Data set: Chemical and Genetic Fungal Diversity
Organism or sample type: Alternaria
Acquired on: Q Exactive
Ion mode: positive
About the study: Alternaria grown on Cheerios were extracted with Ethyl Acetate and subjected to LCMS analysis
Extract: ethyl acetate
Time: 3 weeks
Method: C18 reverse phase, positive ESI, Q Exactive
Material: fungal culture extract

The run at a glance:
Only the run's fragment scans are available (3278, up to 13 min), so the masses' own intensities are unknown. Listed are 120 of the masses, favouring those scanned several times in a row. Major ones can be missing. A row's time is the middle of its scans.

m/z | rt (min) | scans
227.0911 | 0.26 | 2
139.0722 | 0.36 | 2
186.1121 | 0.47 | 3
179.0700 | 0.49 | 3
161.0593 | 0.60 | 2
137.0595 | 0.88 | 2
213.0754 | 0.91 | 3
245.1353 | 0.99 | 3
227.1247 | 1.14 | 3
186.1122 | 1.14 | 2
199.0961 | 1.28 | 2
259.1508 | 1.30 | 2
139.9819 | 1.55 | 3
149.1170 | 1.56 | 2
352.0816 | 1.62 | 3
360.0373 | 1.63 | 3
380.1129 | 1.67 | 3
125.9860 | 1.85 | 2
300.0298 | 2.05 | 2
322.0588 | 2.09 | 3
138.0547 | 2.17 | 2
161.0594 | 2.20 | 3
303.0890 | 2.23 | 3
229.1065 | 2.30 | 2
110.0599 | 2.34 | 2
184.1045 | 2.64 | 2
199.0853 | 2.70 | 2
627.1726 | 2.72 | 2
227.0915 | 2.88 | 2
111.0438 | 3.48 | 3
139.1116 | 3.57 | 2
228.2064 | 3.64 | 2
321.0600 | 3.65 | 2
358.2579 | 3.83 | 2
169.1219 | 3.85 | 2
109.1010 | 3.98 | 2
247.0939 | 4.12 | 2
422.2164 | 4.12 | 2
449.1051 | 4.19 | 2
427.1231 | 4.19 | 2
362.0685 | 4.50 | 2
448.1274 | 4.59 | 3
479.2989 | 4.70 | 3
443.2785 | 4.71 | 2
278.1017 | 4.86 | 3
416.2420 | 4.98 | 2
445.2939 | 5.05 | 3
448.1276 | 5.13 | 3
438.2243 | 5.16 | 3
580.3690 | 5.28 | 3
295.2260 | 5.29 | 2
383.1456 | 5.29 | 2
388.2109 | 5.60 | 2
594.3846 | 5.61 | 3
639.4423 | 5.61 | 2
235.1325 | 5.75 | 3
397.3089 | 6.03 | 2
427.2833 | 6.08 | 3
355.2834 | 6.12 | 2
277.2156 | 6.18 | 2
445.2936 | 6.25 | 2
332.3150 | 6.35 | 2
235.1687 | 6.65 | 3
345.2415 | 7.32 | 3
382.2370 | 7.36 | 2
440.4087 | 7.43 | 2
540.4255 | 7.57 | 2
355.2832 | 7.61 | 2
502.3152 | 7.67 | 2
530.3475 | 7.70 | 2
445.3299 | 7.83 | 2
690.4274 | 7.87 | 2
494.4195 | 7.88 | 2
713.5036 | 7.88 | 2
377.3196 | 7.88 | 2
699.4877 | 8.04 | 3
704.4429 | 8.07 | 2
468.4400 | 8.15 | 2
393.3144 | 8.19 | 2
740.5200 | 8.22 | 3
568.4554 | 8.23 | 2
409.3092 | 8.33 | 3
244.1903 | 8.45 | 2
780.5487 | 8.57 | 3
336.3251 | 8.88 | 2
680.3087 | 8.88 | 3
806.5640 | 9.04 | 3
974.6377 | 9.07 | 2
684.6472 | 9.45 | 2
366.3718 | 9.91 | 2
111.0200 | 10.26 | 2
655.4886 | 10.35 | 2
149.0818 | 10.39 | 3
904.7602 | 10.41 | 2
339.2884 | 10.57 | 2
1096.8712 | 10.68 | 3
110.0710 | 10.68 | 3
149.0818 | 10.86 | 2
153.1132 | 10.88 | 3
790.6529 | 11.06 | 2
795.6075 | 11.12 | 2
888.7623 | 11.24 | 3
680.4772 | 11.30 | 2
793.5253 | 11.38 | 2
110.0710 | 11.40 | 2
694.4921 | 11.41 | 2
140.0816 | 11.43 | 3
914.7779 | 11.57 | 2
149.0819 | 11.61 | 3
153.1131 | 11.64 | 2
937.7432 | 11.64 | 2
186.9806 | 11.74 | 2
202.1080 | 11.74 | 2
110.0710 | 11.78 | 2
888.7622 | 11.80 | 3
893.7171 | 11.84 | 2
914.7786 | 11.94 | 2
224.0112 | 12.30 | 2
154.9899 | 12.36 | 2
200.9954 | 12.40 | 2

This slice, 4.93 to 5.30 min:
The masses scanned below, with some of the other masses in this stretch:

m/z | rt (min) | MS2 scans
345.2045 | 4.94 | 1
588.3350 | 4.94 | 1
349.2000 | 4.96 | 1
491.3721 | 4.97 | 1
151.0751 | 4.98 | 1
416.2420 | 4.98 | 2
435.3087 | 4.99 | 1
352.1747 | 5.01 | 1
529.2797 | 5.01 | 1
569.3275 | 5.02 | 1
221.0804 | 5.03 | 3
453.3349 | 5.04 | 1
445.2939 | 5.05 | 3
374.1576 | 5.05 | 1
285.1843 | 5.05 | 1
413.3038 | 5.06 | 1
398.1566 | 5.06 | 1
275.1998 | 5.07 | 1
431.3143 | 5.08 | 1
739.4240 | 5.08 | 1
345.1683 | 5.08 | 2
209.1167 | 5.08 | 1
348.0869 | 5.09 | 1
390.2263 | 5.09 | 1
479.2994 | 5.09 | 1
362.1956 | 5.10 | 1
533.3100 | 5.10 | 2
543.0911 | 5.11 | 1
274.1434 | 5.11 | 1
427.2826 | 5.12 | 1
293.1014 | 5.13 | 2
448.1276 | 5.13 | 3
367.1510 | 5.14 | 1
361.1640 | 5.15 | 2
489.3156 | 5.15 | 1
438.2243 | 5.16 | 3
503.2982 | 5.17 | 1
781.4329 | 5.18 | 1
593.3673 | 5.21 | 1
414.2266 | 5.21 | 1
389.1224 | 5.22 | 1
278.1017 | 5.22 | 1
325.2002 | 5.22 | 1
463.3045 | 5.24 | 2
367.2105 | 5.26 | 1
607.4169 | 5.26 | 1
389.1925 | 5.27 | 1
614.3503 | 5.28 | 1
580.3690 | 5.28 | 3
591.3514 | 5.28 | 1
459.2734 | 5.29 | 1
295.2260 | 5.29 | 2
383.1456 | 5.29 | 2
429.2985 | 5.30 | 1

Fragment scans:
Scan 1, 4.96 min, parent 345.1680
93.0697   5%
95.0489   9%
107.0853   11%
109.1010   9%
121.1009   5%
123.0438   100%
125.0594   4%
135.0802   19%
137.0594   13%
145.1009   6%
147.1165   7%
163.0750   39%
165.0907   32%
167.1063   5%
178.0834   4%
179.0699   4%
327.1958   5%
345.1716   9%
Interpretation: Ion formula C20H25O5+; adduct and structure open. Estimated probability 0.99.
Peak assignments: m/z 93.0697 C7H9+; m/z 95.0489 C6H7O+; m/z 107.0853 C8H11+; m/z 109.1010 C8H13+; m/z 121.1009 C9H13+; m/z 123.0438 C7H7O2+; m/z 125.0594 C7H9O2+; m/z 135.0802 C9H11O+; m/z 137.0594 C8H9O2+; m/z 145.1009 C11H13+; m/z 147.1165 C11H15+ (C9H10O5 lost); m/z 163.0750 C10H11O2+ (C10H14O3 lost); m/z 165.0907 C10H13O2+ (C10H12O3 lost); m/z 167.1063 C10H15O2+ (C10H10O3 lost); m/z 179.0699 C10H11O3+ (C10H14O2 lost); m/z 345.1716 C20H25O5+ (precursor)

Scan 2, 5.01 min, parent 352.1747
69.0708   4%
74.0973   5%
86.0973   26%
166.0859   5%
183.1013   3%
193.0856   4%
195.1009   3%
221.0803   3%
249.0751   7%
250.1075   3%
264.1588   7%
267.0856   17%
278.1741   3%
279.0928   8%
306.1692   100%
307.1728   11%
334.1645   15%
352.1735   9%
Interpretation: C18H26NO6+; most likely C18H25NO6 as [M+H]+. No structure assigned. Estimated probability 0.88.
Peak assignments: m/z 166.0859 C9H12NO2+ (C9H14O4 lost); m/z 193.0856 C11H13O3+ (C7H13NO3 lost); m/z 249.0751 C13H13O5+ (C5H13NO lost); m/z 264.1588 C15H22NO3+ (C3H4O3 lost); m/z 267.0856 C13H15O6+ (C5H11N lost); m/z 306.1692 C17H24NO4+ (CH2O2 lost); m/z 334.1645 C18H24NO5+ (H2O lost); m/z 352.1735 C18H26NO6+ (precursor)

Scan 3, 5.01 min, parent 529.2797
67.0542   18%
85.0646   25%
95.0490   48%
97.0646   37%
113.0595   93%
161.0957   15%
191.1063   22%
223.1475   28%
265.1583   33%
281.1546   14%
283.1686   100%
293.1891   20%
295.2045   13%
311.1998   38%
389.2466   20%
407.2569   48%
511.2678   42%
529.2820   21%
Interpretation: Ion formula C30H41O8+; adduct and structure open. Estimated probability 0.99.
Peak assignments: m/z 67.0542 C5H7+; m/z 85.0646 C5H9O+; m/z 95.0490 C6H7O+; m/z 97.0646 C6H9O+; m/z 113.0595 C6H9O2+; m/z 161.0957 C11H13O+; m/z 191.1063 C12H15O2+; m/z 223.1475 C17H19+; m/z 265.1583 C19H21O+; m/z 283.1686 C19H23O2+; m/z 293.1891 C21H25O+; m/z 295.2045 C21H27O+; m/z 311.1998 C21H27O2+; m/z 389.2466 C27H33O2+ (C3H8O6 lost); m/z 407.2569 C27H35O3+ (C3H6O5 lost); m/z 511.2678 C30H39O7+ (H2O lost); m/z 529.2820 C30H41O8+ (precursor)

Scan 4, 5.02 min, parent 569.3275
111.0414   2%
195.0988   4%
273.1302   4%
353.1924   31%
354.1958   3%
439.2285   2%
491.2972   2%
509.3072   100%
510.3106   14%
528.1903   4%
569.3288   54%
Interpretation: C28H50NaO10+; most likely C28H50O10 as [M+Na]+. No structure assigned. Estimated probability 0.99.
Peak assignments: m/z 195.0988 C9H16NaO3+; m/z 273.1302 C11H22NaO6+; m/z 353.1924 C17H30NaO6+; m/z 509.3072 C26H46NaO8+ (C2H4O2 lost); m/z 569.3288 C28H50NaO10+ (precursor)
Structure candidates for C28H50O10 [M+Na]+, most likely first: Cosmosporaside H, CC(=O)OC(CC(O)C(C)(O)CCC=C(C)C)C(C)=CCOC(C(O)CO)C(O)C(CO)OCC=C(C)C: 0.18; none of these: 0.82

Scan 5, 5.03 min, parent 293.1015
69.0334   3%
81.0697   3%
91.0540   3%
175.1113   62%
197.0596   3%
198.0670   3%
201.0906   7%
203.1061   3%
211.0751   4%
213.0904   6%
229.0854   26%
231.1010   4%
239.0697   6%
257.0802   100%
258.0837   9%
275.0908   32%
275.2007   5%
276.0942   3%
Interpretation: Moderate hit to Altenuene, COc1cc(O)c2c(c1)C1=CC(O)C(O)CC1(C)OC2=O; C15H16O6 as [M+H]+. The formula is firmer than the structure.
Peak assignments: m/z 69.0334 C4H5O+; m/z 197.0596 C13H9O2+; m/z 201.0906 C13H13O2+ (C2H4O4 lost); m/z 203.1061 C13H15O2+ (C2H2O4 lost); m/z 211.0751 C14H11O2+; m/z 213.0904 C14H13O2+ (CH4O4 lost); m/z 229.0854 C14H13O3+ (CH2O2 + H2O lost); m/z 231.1010 C14H15O3+ (CH2O3 lost); m/z 239.0697 C15H11O3+ (3 H2O lost); m/z 257.0802 C15H13O4+ (2 H2O lost); m/z 275.0908 C15H15O5+ (H2O lost)

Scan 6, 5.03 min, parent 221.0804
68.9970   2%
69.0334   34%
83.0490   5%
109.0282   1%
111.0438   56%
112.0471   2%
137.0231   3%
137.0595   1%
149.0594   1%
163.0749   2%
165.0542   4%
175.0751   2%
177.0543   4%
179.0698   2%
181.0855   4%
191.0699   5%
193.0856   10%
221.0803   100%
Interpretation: Ion formula C12H13O4+; adduct and structure open. Estimated probability 0.99.
Peak assignments: m/z 69.0334 C4H5O+ (C8H8O3 lost); m/z 83.0490 C5H7O+ (C7H6O3 lost); m/z 111.0438 C6H7O2+ (C6H6O2 lost); m/z 137.0231 C7H5O3+ (C5H8O lost); m/z 165.0542 C9H9O3+ (C3H4O lost); m/z 175.0751 C11H11O2+ (CH2O2 lost); m/z 177.0543 C10H9O3+ (C2H4O lost); m/z 191.0699 C11H11O3+ (CH2O lost); m/z 193.0856 C11H13O3+ (CO lost); m/z 221.0803 C12H13O4+ (precursor)

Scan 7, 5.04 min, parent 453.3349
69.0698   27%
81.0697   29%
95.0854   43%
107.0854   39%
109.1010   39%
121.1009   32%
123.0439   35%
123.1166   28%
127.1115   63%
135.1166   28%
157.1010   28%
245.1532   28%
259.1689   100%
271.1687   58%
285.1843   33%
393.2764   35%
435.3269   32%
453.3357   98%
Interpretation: Ion formula C30H45O3+; adduct and structure open. Estimated probability 1.00.
Peak assignments: m/z 69.0698 C5H9+; m/z 81.0697 C6H9+; m/z 95.0854 C7H11+; m/z 107.0854 C8H11+; m/z 109.1010 C8H13+; m/z 121.1009 C9H13+; m/z 123.0439 C7H7O2+; m/z 123.1166 C9H15+; m/z 127.1115 C8H15O+; m/z 135.1166 C10H15+; m/z 157.1010 C12H13+; m/z 245.1532 C16H21O2+; m/z 259.1689 C17H23O2+ (C13H22O lost); m/z 271.1687 C18H23O2+ (C12H22O lost); m/z 285.1843 C19H25O2+ (C11H20O lost); m/z 453.3357 C30H45O3+ (precursor)

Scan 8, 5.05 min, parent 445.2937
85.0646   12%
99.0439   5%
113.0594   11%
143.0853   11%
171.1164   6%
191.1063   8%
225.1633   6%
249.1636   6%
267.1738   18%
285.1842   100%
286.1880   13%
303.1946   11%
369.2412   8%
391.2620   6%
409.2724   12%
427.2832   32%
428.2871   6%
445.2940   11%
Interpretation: Ion formula C27H41O5+; adduct and structure open. Estimated probability 1.00.
Peak assignments: m/z 85.0646 C5H9O+; m/z 99.0439 C5H7O2+; m/z 113.0594 C6H9O2+; m/z 143.0853 C11H11+; m/z 171.1164 C13H15+; m/z 191.1063 C12H15O2+; m/z 225.1633 C17H21+; m/z 267.1738 C19H23O+ (C8H18O4 lost); m/z 285.1842 C19H25O2+ (C8H16O3 lost); m/z 303.1946 C19H27O3+ (C8H14O2 lost); m/z 369.2412 C24H33O3+ (C3H8O2 lost); m/z 391.2620 C27H35O2+ (3 H2O lost); m/z 409.2724 C27H37O3+ (2 H2O lost); m/z 427.2832 C27H39O4+ (H2O lost); m/z 445.2940 C27H41O5+ (precursor)

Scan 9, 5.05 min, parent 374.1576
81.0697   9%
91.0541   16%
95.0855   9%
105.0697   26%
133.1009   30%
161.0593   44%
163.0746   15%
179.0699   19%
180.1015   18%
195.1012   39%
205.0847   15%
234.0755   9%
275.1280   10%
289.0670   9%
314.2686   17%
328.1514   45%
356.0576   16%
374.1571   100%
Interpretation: Appears at about the same time as scan 2, and the two masses fit one molecule, C18H25NO6, as [M+H]+ there and [M+Na]+ here. The ion is then C18H25NNaO6+.
Peak assignments: m/z 81.0697 C6H9+; m/z 91.0541 C7H7+; m/z 95.0855 C7H11+; m/z 105.0697 C8H9+; m/z 133.1009 C10H13+; m/z 161.0593 C10H9O2+; m/z 163.0746 C10H11O2+; m/z 179.0699 C10H11O3+ (C8H14NNaO3 lost); m/z 180.1015 C10H14NO2+ (C8H11NaO4 lost); m/z 195.1012 C11H15O3+ (C7H10NNaO3 lost); m/z 205.0847 C12H13O3+ (C6H12NNaO3 lost); m/z 234.0755 C12H12NO4+ (C6H13NaO2 lost); m/z 275.1280 C16H19O4+ (C2H6NNaO2 lost); m/z 289.0670 C13H14NaO6+ (C5H11N lost); m/z 328.1514 C17H23NNaO4+ (CH2O2 lost); m/z 374.1571 C18H25NNaO6+ (precursor)

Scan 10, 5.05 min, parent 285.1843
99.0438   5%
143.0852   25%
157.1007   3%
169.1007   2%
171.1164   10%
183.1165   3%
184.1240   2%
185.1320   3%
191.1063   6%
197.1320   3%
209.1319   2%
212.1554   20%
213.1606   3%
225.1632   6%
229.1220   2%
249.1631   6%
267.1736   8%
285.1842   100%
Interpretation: Ion formula C19H25O2+; adduct and structure open. Estimated probability 0.96.
Peak assignments: m/z 99.0438 C5H7O2+ (C14H18 lost); m/z 143.0852 C11H11+ (C8H14O2 lost); m/z 157.1007 C12H13+ (C7H12O2 lost); m/z 169.1007 C13H13+ (C6H12O2 lost); m/z 171.1164 C13H15+ (C6H10O2 lost); m/z 183.1165 C14H15+ (C5H10O2 lost); m/z 185.1320 C14H17+ (C5H8O2 lost); m/z 191.1063 C12H15O2+ (C7H10 lost); m/z 197.1320 C15H17+ (C4H8O2 lost); m/z 209.1319 C16H17+ (C3H8O2 lost); m/z 212.1554 C16H20+•; m/z 225.1632 C17H21+ (C2H4O2 lost); m/z 229.1220 C15H17O2+ (C4H8 lost); m/z 249.1631 C19H21+ (2 H2O lost); m/z 267.1736 C19H23O+ (H2O lost); m/z 285.1842 C19H25O2+ (precursor)

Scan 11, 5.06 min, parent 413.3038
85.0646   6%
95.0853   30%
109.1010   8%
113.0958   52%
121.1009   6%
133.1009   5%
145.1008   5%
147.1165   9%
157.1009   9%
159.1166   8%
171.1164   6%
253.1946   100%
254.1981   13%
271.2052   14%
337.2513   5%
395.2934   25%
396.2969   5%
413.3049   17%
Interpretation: Ion formula C27H41O3+; adduct and structure open. Estimated probability 1.00.
Peak assignments: m/z 85.0646 C5H9O+; m/z 95.0853 C7H11+; m/z 109.1010 C8H13+; m/z 113.0958 C7H13O+; m/z 121.1009 C9H13+; m/z 133.1009 C10H13+; m/z 145.1008 C11H13+; m/z 147.1165 C11H15+; m/z 157.1009 C12H13+; m/z 159.1166 C12H15+; m/z 171.1164 C13H15+; m/z 253.1946 C19H25+ (C8H16O3 lost); m/z 271.2052 C19H27O+ (C8H14O2 lost); m/z 337.2513 C24H33O+ (C3H8O2 lost); m/z 395.2934 C27H39O2+ (H2O lost); m/z 413.3049 C27H41O3+ (precursor)

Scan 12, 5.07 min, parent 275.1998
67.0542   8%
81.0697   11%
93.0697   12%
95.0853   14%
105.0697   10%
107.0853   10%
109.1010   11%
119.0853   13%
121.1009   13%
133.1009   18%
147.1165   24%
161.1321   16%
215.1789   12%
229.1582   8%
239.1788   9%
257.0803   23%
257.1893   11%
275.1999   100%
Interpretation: Ion formula C18H27O2+; adduct and structure open. Estimated probability 1.00. Class: Fatty Acyls.
Peak assignments: m/z 67.0542 C5H7+; m/z 81.0697 C6H9+ (C12H18O2 lost); m/z 93.0697 C7H9+ (C11H18O2 lost); m/z 95.0853 C7H11+ (C11H16O2 lost); m/z 105.0697 C8H9+ (C10H18O2 lost); m/z 107.0853 C8H11+ (C10H16O2 lost); m/z 109.1010 C8H13+ (C10H14O2 lost); m/z 119.0853 C9H11+ (C9H16O2 lost); m/z 121.1009 C9H13+ (C9H14O2 lost); m/z 133.1009 C10H13+ (C8H14O2 lost); m/z 147.1165 C11H15+ (C7H12O2 lost); m/z 161.1321 C12H17+ (C6H10O2 lost); m/z 215.1789 C16H23+ (C2H4O2 lost); m/z 229.1582 C16H21O+ (C2H6O lost); m/z 239.1788 C18H23+ (2 H2O lost); m/z 257.1893 C18H25O+ (H2O lost); m/z 275.1999 C18H27O2+ (precursor)

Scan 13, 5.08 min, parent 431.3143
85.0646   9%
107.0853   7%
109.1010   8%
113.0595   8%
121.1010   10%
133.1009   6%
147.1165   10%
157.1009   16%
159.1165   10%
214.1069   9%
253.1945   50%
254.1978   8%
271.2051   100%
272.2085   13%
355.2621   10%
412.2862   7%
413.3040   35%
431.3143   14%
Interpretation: Ion formula C27H43O4+; adduct and structure open. Estimated probability 1.00. Class: Steroids and steroid derivatives.
Peak assignments: m/z 85.0646 C5H9O+; m/z 107.0853 C8H11+; m/z 109.1010 C8H13+; m/z 113.0595 C6H9O2+; m/z 121.1010 C9H13+; m/z 133.1009 C10H13+; m/z 147.1165 C11H15+; m/z 157.1009 C12H13+; m/z 159.1165 C12H15+; m/z 253.1945 C19H25+ (C8H18O4 lost); m/z 271.2051 C19H27O+ (C8H16O3 lost); m/z 355.2621 C24H35O2+ (C3H8O2 lost); m/z 413.3040 C27H41O3+ (H2O lost); m/z 431.3143 C27H43O4+ (precursor)

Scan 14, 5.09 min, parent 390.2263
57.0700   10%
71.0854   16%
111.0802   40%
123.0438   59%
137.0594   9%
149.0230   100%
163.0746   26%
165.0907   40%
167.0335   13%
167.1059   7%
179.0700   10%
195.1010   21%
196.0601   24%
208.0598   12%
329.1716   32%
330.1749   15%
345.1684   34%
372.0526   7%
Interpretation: Ion formula C22H32NO5+; adduct and structure open. Estimated probability 0.93.
Peak assignments: m/z 57.0700 C4H9+; m/z 71.0854 C5H11+; m/z 111.0802 C7H11O+; m/z 123.0438 C7H7O2+; m/z 137.0594 C8H9O2+; m/z 149.0230 C8H5O3+; m/z 163.0746 C10H11O2+; m/z 165.0907 C10H13O2+; m/z 167.0335 C8H7O4+; m/z 167.1059 C10H15O2+; m/z 179.0700 C10H11O3+; m/z 195.1010 C11H15O3+ (C11H17NO2 lost); m/z 196.0601 C9H10NO4+ (C13H22O lost); m/z 208.0598 C10H10NO4+ (C12H22O lost); m/z 345.1684 C20H25O5+ (C2H7N lost)

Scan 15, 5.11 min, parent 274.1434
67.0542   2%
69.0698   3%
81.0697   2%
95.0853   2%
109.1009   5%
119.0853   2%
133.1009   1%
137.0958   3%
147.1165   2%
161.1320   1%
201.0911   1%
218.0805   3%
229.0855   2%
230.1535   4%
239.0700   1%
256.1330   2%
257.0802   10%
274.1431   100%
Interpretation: C16H20NO3+; most likely C16H19NO3 as [M+H]+. No structure assigned. Estimated probability 0.82.
Peak assignments: m/z 67.0542 C5H7+; m/z 69.0698 C5H9+; m/z 81.0697 C6H9+ (C10H11NO3 lost); m/z 95.0853 C7H11+ (C9H9NO3 lost); m/z 109.1009 C8H13+ (C8H7NO3 lost); m/z 119.0853 C9H11+ (C7H9NO3 lost); m/z 133.1009 C10H13+ (C6H7NO3 lost); m/z 137.0958 C9H13O+ (C7H7NO2 lost); m/z 147.1165 C11H15+ (C5H5NO3 lost); m/z 161.1320 C12H17+ (C4H3NO3 lost); m/z 201.0911 C13H13O2+ (C3H7NO lost); m/z 218.0805 C12H12NO3+ (C4H8 lost); m/z 229.0855 C14H13O3+ (C2H7N lost); m/z 230.1535 C15H20NO+ (CO2 lost); m/z 256.1330 C16H18NO2+ (H2O lost); m/z 274.1431 C16H20NO3+ (precursor)

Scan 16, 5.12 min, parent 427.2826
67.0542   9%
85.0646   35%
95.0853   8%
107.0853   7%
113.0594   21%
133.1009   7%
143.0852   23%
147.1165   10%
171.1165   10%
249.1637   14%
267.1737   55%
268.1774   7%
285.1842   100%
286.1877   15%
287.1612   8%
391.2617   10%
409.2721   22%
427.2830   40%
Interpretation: Ion formula C27H39O4+; adduct and structure open. Estimated probability 1.00.
Peak assignments: m/z 67.0542 C5H7+; m/z 85.0646 C5H9O+; m/z 95.0853 C7H11+; m/z 107.0853 C8H11+; m/z 113.0594 C6H9O2+; m/z 133.1009 C10H13+; m/z 143.0852 C11H11+; m/z 147.1165 C11H15+; m/z 171.1165 C13H15+; m/z 249.1637 C19H21+ (C8H18O4 lost); m/z 267.1737 C19H23O+ (C8H16O3 lost); m/z 285.1842 C19H25O2+ (C8H14O2 lost); m/z 391.2617 C27H35O2+ (2 H2O lost); m/z 409.2721 C27H37O3+ (H2O lost); m/z 427.2830 C27H39O4+ (precursor)

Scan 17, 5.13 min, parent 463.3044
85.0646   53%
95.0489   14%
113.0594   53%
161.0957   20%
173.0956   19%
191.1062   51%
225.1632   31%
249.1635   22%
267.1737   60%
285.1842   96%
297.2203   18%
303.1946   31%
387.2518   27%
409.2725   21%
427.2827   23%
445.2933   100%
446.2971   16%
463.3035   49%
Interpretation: Ion formula C27H43O6+; adduct and structure open. Estimated probability 1.00.
Peak assignments: m/z 85.0646 C5H9O+; m/z 95.0489 C6H7O+; m/z 113.0594 C6H9O2+; m/z 161.0957 C11H13O+; m/z 173.0956 C12H13O+; m/z 191.1062 C12H15O2+; m/z 225.1632 C17H21+; m/z 249.1635 C19H21+; m/z 285.1842 C19H25O2+ (C8H18O4 lost); m/z 297.2203 C21H29O+ (C6H14O5 lost); m/z 303.1946 C19H27O3+ (C8H16O3 lost); m/z 387.2518 C24H35O4+ (C3H8O2 lost); m/z 409.2725 C27H37O3+ (3 H2O lost); m/z 427.2827 C27H39O4+ (2 H2O lost); m/z 445.2933 C27H41O5+ (H2O lost); m/z 463.3035 C27H43O6+ (precursor)

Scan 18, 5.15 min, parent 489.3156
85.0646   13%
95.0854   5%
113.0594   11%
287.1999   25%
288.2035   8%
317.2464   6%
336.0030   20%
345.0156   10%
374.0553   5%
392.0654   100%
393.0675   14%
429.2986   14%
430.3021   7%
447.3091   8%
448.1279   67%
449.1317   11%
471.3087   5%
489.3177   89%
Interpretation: Tentative composition C27H46NaO6+. A better scan would help confirm this. Much of the strong signal is not assigned to this ion.

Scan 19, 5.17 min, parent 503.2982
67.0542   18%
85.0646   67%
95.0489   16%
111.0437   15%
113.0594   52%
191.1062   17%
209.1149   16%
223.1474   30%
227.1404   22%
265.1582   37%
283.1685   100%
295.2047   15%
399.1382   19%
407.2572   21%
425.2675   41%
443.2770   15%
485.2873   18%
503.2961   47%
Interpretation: Ion formula C29H43O7+; adduct and structure open. Estimated probability 1.00.
Peak assignments: m/z 67.0542 C5H7+; m/z 85.0646 C5H9O+; m/z 95.0489 C6H7O+; m/z 111.0437 C6H7O2+; m/z 113.0594 C6H9O2+; m/z 191.1062 C12H15O2+; m/z 223.1474 C17H19+; m/z 265.1582 C19H21O+; m/z 283.1685 C19H23O2+; m/z 295.2047 C21H27O+; m/z 407.2572 C27H35O3+; m/z 425.2675 C27H37O4+ (C2H6O3 lost); m/z 443.2770 C27H39O5+ (C2H4O2 lost); m/z 485.2873 C29H41O6+ (H2O lost); m/z 503.2961 C29H43O7+ (precursor)

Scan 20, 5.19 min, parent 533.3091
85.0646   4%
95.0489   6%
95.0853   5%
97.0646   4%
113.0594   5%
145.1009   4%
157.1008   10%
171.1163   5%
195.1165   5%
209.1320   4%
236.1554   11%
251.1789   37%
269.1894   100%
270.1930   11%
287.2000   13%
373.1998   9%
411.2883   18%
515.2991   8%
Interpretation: Tentative composition C30H45O8+. Estimated probability 0.77.
Peak assignments: m/z 85.0646 C5H9O+; m/z 95.0489 C6H7O+; m/z 95.0853 C7H11+; m/z 97.0646 C6H9O+; m/z 113.0594 C6H9O2+; m/z 145.1009 C11H13+; m/z 157.1008 C12H13+; m/z 171.1163 C13H15+; m/z 195.1165 C15H15+; m/z 209.1320 C16H17+; m/z 236.1554 C18H20+•; m/z 251.1789 C19H23+; m/z 269.1894 C19H25O+; m/z 287.2000 C19H27O2+; m/z 373.1998 C22H29O5+ (C8H16O3 lost); m/z 411.2883 C27H39O3+ (C3H6O5 lost); m/z 515.2991 C30H43O7+ (H2O lost)

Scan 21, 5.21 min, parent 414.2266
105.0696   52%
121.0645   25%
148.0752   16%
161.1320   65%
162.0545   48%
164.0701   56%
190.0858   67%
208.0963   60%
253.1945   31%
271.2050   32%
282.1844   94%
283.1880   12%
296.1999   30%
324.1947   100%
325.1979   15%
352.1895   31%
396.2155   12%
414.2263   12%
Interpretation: Ion formula C24H32NO5+; adduct and structure open. Estimated probability 0.95.
Peak assignments: m/z 105.0696 C8H9+; m/z 121.0645 C8H9O+; m/z 148.0752 C9H10NO+; m/z 161.1320 C12H17+; m/z 162.0545 C9H8NO2+; m/z 164.0701 C9H10NO2+; m/z 190.0858 C11H12NO2+; m/z 208.0963 C11H14NO3+; m/z 253.1945 C19H25+ (C5H7NO5 lost); m/z 271.2050 C19H27O+ (C5H5NO4 lost); m/z 282.1844 C19H24NO+ (C5H8O4 lost); m/z 296.1999 C20H26NO+ (C4H6O4 lost); m/z 324.1947 C21H26NO2+ (C3H6O3 lost); m/z 352.1895 C22H26NO3+ (C2H6O2 lost); m/z 396.2155 C24H30NO4+ (H2O lost); m/z 414.2263 C24H32NO5+ (precursor)

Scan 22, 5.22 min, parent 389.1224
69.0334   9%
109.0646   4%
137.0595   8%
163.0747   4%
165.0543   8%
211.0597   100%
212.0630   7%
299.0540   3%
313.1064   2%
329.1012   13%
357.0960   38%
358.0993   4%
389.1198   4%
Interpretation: C20H20O8, seen as [M+H]+. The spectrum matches 3-O-methylfunicone, CC=Cc1occ(C(=O)c2c(OC)cc(OC)cc2C(=O)OC)c(=O)c1OC (MSI level 2).
Peak assignments: m/z 69.0334 C4H5O+; m/z 109.0646 C7H9O+; m/z 137.0595 C8H9O2+; m/z 165.0543 C9H9O3+; m/z 211.0597 C10H11O5+ (C10H10O3 lost); m/z 299.0540 C16H11O6+ (C4H10O2 lost); m/z 313.1064 C18H17O5+ (C2H4O3 lost); m/z 329.1012 C18H17O6+ (C2H4O2 lost); m/z 357.0960 C19H17O7+ (CH4O lost); m/z 389.1198 C20H21O8+ (precursor)

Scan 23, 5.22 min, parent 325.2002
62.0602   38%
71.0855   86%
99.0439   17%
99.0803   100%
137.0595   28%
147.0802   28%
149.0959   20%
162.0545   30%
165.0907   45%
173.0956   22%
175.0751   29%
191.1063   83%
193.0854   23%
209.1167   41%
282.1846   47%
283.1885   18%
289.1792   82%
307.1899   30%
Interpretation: Ion formula C18H29O5+; adduct and structure open. Estimated probability 1.00.
Peak assignments: m/z 71.0855 C5H11+; m/z 99.0439 C5H7O2+; m/z 99.0803 C6H11O+; m/z 137.0595 C8H9O2+ (C10H20O3 lost); m/z 147.0802 C10H11O+ (C8H18O4 lost); m/z 149.0959 C10H13O+ (C8H16O4 lost); m/z 165.0907 C10H13O2+ (C8H16O3 lost); m/z 173.0956 C12H13O+; m/z 175.0751 C11H11O2+; m/z 191.1063 C12H15O2+ (C6H14O3 lost); m/z 193.0854 C11H13O3+ (C7H16O2 lost); m/z 209.1167 C12H17O3+ (C6H12O2 lost); m/z 289.1792 C18H25O3+ (2 H2O lost); m/z 307.1899 C18H27O4+ (H2O lost)
Structure candidates for C18H28O5 [M+H]+, most likely first: CCCCCC(=O)CCC1C(=O)CC(O)C1CC=CCC(=O)O: 0.11; none of these: 0.89

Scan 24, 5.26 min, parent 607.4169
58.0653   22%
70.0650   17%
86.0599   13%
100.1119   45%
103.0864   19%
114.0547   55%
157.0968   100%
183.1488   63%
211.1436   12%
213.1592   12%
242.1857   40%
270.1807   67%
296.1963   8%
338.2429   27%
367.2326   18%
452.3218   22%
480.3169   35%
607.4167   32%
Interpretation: C31H55N6O6+; most likely C31H54N6O6 as [M+H]+. No structure assigned. Estimated probability 0.99.
Peak assignments: m/z 58.0653 C3H8N+; m/z 70.0650 C4H8N+; m/z 86.0599 C4H8NO+; m/z 100.1119 C6H14N+; m/z 103.0864 C4H11N2O+; m/z 114.0547 C5H8NO2+; m/z 157.0968 C7H13N2O2+; m/z 183.1488 C10H19N2O+; m/z 211.1436 C11H19N2O2+; m/z 213.1592 C11H21N2O2+; m/z 242.1857 C12H24N3O2+; m/z 270.1807 C13H24N3O3+; m/z 296.1963 C15H26N3O3+; m/z 338.2429 C18H32N3O3+; m/z 367.2326 C18H31N4O4+; m/z 452.3218 C23H42N5O4+ (C8H13NO2 lost); m/z 480.3169 C24H42N5O5+ (C7H13NO lost); m/z 607.4167 C31H55N6O6+ (precursor)

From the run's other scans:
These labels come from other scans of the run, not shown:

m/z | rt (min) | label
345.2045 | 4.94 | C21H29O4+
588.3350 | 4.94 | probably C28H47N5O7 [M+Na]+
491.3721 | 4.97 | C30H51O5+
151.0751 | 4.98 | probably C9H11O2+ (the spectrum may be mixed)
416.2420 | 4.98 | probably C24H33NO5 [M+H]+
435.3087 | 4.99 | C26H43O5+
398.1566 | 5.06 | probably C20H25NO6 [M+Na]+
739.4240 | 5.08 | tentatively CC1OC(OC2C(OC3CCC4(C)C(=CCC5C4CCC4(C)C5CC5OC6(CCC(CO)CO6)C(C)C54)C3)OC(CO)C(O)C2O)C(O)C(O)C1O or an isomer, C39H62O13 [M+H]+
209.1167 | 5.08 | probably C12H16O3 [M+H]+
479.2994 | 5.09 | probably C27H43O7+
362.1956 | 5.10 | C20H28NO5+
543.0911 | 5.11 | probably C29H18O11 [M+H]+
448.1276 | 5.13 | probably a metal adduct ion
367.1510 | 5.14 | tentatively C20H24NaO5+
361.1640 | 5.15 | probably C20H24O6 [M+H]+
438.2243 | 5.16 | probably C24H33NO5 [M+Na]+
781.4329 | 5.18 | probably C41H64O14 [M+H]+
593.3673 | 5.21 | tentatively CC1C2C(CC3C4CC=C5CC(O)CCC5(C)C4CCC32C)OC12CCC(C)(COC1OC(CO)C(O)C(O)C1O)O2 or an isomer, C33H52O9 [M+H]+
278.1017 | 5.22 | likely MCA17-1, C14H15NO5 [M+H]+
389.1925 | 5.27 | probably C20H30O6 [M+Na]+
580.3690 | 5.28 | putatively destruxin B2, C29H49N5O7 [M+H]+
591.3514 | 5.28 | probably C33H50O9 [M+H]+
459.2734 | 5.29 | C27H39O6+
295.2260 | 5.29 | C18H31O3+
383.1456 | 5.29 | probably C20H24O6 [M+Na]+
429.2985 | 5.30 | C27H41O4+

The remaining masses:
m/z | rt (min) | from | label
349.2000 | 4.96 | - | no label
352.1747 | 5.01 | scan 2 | probably C18H25NO6 [M+H]+
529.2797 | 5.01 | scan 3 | C30H41O8+
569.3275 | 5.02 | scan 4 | probably C28H50O10 [M+Na]+
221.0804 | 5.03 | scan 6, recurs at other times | C12H13O4+ (perhaps background, or a peak's tail)
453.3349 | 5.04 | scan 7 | C30H45O3+
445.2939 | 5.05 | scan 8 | C27H41O5+
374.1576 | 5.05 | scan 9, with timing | probably [M+Na]+ of the molecule that gives 352.1747 (C18H25NO6)
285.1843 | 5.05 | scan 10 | C19H25O2+
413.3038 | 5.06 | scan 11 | C27H41O3+
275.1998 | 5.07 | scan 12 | C18H27O2+
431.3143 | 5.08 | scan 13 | C27H43O4+
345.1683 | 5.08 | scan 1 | C20H25O5+
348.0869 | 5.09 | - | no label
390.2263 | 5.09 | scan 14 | C22H32NO5+
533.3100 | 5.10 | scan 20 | tentatively C30H45O8+
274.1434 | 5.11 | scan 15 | probably C16H19NO3 [M+H]+
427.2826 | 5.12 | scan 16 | C27H39O4+
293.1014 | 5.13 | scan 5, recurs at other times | tentatively Altenuene or an isomer, C15H16O6 [M+H]+ (perhaps background, or a peak's tail)
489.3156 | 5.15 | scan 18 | tentatively C27H46NaO6+ (the spectrum may be mixed)
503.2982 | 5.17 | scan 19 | C29H43O7+
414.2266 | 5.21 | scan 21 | C24H32NO5+
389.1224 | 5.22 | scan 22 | putatively 3-O-methylfunicone, C20H20O8 [M+H]+
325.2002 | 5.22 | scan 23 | C18H29O5+
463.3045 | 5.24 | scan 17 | C27H43O6+
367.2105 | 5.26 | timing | probably [M+H]+ of the molecule that gives 389.1925 (C20H30O6)
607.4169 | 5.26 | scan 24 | probably C31H54N6O6 [M+H]+
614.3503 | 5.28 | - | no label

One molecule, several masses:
- At 5.01 min, 2 masses probably come from one molecule, C18H25NO6: 352.1747 [M+H]+ and 374.1576 [M+Na]+.
- At 5.27 min, 2 masses probably come from one molecule, C20H30O6: 389.1925 [M+Na]+ and 367.2105 [M+H]+.